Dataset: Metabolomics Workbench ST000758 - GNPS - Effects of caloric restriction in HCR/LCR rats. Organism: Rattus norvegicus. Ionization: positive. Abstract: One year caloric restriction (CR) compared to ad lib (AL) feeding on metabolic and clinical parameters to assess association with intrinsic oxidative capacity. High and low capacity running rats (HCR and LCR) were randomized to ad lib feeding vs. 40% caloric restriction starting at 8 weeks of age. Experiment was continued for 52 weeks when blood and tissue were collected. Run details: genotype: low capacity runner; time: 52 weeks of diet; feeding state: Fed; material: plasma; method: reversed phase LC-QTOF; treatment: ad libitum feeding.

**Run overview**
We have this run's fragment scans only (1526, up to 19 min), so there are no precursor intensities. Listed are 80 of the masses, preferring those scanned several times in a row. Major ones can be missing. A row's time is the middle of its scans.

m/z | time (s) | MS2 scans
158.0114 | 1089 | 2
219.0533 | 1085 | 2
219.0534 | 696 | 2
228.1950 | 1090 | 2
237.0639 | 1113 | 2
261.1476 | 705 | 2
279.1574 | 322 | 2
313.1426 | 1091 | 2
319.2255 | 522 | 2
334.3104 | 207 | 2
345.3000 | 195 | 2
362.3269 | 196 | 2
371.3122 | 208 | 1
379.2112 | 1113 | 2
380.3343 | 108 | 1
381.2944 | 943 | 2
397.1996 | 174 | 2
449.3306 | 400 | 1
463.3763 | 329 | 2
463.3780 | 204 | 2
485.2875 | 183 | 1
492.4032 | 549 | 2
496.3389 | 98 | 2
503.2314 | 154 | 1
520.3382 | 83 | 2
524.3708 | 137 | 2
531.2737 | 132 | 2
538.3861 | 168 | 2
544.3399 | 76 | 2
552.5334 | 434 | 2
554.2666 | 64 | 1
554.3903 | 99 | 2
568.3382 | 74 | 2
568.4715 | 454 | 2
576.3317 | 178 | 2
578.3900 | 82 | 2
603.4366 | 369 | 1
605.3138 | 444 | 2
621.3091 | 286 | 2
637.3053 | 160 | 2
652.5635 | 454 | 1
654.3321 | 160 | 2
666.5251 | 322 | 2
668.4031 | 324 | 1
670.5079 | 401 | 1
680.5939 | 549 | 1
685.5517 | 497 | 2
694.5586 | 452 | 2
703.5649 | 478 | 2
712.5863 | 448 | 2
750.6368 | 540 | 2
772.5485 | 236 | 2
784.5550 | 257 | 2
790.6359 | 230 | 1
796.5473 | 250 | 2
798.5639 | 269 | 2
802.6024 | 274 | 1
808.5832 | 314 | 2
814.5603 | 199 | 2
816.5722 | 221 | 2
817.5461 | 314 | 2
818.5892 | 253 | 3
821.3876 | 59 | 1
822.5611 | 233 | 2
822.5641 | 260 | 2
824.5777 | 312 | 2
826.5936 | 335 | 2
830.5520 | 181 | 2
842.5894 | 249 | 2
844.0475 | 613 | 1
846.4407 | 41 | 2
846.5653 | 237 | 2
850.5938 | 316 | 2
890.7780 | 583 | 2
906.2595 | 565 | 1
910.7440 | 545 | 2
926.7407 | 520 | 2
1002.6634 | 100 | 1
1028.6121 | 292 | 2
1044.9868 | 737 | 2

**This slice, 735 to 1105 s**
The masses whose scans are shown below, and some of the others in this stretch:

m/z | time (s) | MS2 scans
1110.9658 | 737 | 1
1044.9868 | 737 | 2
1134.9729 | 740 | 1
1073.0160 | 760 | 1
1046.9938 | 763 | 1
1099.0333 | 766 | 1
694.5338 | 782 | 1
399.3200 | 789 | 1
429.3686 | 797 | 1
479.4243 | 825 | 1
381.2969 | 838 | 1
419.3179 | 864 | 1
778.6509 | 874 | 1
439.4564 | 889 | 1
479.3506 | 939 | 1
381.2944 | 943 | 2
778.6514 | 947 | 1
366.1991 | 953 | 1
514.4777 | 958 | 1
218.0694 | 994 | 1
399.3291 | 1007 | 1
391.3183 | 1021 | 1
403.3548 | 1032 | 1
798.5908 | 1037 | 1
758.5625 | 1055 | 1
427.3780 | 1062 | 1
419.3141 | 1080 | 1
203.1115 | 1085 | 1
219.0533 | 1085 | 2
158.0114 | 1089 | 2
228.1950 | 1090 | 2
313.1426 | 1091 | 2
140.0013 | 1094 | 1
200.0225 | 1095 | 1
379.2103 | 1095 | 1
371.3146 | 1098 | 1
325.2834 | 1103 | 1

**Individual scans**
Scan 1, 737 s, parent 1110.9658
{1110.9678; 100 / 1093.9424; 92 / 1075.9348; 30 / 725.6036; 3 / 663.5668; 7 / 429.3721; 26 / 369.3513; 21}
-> Best ion formula, uncertain: C68H129NNaO8+. Another ion of the same compound would help confirm this. Confidence 0.58.
Annotated peaks:
  m/z 663.5668 C43H76NaO3+
  m/z 1093.9424 C68H126NaO8+ (loss of NH3)
  m/z 1110.9678 C68H129NNaO8+ (precursor)

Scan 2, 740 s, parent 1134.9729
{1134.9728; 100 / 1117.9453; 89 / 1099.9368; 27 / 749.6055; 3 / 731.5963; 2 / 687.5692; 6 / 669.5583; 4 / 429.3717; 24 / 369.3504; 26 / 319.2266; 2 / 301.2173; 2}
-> Best ion formula, uncertain: C71H133KNO6+. Another ion of the same compound would help confirm this. Confidence 0.86.
Annotated peaks:
  m/z 369.3504 C27H45+
  m/z 429.3717 C29H49O2+
  m/z 669.5583 C42H78KO3+
  m/z 687.5692 C42H80KO4+
  m/z 1099.9368 C71H128KO5+ (loss of H2O + NH3)
  m/z 1117.9453 C71H130KO6+ (loss of NH3)
  m/z 1134.9728 C71H133KNO6+ (precursor)

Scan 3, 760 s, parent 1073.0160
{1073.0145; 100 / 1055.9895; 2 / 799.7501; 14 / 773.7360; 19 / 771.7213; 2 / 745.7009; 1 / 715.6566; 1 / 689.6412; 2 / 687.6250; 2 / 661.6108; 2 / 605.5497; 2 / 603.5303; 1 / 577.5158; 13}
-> Best ion formula, uncertain: C69H134NO6+.
Annotated peaks:
  m/z 605.5497 C39H73O4+
  m/z 661.6108 C43H81O4+
  m/z 687.6250 C45H83O4+
  m/z 689.6412 C45H85O4+
  m/z 771.7213 C51H95O4+
  m/z 773.7360 C51H97O4+
  m/z 799.7501 C53H99O4+
  m/z 1055.9895 C69H131O6+ (loss of NH3)
  m/z 1073.0145 C69H134NO6+ (precursor)

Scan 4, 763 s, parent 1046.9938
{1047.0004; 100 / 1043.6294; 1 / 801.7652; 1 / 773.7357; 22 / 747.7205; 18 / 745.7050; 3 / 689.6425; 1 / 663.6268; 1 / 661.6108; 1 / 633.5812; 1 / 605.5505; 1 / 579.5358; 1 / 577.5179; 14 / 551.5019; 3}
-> C67H132NO6+; most likely C67H128O6 as [M+NH4]+. No structure assigned. Confidence 0.81.
Annotated peaks:
  m/z 577.5179 C37H69O4+
  m/z 605.5505 C39H73O4+
  m/z 661.6108 C43H81O4+
  m/z 745.7050 C49H93O4+
  m/z 747.7205 C49H95O4+
  m/z 773.7357 C51H97O4+
  m/z 1047.0004 C67H132NO6+ (precursor)

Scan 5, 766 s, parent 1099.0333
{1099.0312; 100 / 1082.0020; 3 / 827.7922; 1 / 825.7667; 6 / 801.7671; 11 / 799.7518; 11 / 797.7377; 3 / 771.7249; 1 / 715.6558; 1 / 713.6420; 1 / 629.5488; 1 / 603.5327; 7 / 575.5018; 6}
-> C71H136NO6+; most likely C71H132O6 as [M+NH4]+. No structure assigned. Confidence 0.98. Likely class: Glycerolipids.
Annotated peaks:
  m/z 629.5488 C41H73O4+
  m/z 713.6420 C47H85O4+
  m/z 771.7249 C51H95O4+
  m/z 797.7377 C53H97O4+
  m/z 799.7518 C53H99O4+
  m/z 801.7671 C53H101O4+
  m/z 825.7667 C55H101O4+
  m/z 1099.0312 C71H136NO6+ (precursor)

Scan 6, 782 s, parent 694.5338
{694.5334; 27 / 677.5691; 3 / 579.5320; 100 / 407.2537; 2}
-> Best ion formula, uncertain: C37H77NO8P+. A better scan would help confirm this.

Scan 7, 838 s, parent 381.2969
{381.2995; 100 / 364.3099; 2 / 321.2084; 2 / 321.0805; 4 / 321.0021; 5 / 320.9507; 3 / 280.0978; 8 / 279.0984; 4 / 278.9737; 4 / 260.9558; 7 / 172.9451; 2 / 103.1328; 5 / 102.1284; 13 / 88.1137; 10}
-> Low-mass fragments fit 102.1284 C6H16N+.

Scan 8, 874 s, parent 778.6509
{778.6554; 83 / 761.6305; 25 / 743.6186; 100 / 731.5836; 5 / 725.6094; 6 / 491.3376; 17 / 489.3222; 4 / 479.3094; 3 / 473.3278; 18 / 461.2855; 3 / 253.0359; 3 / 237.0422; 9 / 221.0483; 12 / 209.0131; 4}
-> Mass differences fit NH3 to 761.6305, H2O + NH3 to 743.6186.

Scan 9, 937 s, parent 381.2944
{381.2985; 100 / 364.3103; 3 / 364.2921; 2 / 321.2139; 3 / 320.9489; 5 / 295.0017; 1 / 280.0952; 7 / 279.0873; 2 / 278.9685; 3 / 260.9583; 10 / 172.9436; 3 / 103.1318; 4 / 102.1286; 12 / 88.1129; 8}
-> Low-mass fragments fit 102.1286 C6H16N+, 88.1129 C5H14N+.

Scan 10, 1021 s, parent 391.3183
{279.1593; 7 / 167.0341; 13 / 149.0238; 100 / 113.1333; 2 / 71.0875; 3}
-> Best ion formula, uncertain: C25H43O3+. A better scan would help confirm this.

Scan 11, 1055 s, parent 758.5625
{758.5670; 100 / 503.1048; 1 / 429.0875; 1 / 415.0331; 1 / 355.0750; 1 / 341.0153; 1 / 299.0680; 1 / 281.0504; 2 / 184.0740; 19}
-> [M+H]+ of PC 34:2, C42H80NO8P. Confidence 0.93.
Annotated peaks:
  m/z 184.0740 C5H15NO4P+
  m/z 758.5670 C42H81NO8P+ (precursor)

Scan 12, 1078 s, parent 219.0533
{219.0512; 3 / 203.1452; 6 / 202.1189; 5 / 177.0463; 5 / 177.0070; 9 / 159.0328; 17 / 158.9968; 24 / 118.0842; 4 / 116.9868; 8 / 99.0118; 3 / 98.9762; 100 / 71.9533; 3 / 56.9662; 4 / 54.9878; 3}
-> Likely metal adduct ion. Confidence 0.60.

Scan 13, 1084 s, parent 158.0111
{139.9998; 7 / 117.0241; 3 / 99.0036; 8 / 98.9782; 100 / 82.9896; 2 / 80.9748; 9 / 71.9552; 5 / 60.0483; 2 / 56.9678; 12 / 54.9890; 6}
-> Likely inorganic or metal-containing ion. Confidence 0.80.

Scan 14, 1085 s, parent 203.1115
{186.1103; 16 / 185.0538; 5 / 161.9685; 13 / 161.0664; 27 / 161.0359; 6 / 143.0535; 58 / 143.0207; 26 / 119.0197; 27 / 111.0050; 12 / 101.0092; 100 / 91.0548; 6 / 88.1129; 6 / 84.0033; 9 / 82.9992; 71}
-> Mass differences fit C3H6 to 161.0664.

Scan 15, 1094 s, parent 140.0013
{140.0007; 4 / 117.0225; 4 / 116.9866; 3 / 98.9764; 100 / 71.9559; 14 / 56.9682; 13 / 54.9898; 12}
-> Likely inorganic or metal-containing ion. Confidence 0.80.

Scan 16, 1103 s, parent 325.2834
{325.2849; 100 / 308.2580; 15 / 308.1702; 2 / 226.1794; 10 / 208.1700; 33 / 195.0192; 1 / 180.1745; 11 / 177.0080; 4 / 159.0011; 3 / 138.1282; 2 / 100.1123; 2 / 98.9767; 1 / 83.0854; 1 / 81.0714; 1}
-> Composition C19H37N2O2+; not identified further. Confidence 0.99.
Annotated peaks:
  m/z 100.1123 C6H14N+
  m/z 138.1282 C9H16N+ (loss of C10H21NO2)
  m/z 180.1745 C12H22N+ (loss of C7H15NO2)
  m/z 208.1700 C13H22NO+ (loss of C6H15NO)
  m/z 226.1794 C13H24NO2+ (loss of C6H13N)
  m/z 308.2580 C19H34NO2+ (loss of NH3)
  m/z 325.2849 C19H37N2O2+ (precursor)

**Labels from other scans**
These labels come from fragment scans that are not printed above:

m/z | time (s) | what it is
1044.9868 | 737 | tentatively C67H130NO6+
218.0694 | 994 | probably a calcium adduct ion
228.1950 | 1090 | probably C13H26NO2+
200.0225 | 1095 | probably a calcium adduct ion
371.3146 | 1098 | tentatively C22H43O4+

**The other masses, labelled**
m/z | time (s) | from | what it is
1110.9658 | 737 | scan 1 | tentatively C68H129NNaO8+
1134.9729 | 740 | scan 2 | tentatively C71H133KNO6+
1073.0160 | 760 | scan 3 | tentatively C69H134NO6+
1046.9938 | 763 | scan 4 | probably C67H128O6 [M+NH4]+
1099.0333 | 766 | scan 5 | probably C71H132O6 [M+NH4]+
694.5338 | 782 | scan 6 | tentatively C37H77NO8P+
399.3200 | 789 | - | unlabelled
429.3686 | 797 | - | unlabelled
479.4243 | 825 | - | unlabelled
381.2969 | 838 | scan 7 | unlabelled
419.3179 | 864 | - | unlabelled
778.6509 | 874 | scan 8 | unlabelled
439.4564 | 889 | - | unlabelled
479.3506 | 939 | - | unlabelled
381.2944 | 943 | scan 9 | unlabelled
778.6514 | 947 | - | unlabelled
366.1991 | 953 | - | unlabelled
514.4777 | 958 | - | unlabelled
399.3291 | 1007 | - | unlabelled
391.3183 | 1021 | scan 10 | tentatively C25H43O3+
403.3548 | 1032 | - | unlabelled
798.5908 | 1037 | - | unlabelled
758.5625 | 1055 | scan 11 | PC 34:2, C42H80NO8P [M+H]+
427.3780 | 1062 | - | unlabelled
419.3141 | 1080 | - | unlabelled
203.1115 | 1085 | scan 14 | unlabelled
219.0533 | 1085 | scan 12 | probably a metal adduct ion
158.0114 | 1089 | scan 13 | probably an inorganic or metal-containing ion
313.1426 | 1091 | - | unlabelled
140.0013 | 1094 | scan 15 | probably an inorganic or metal-containing ion
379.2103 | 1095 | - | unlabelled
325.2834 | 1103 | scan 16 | C19H37N2O2+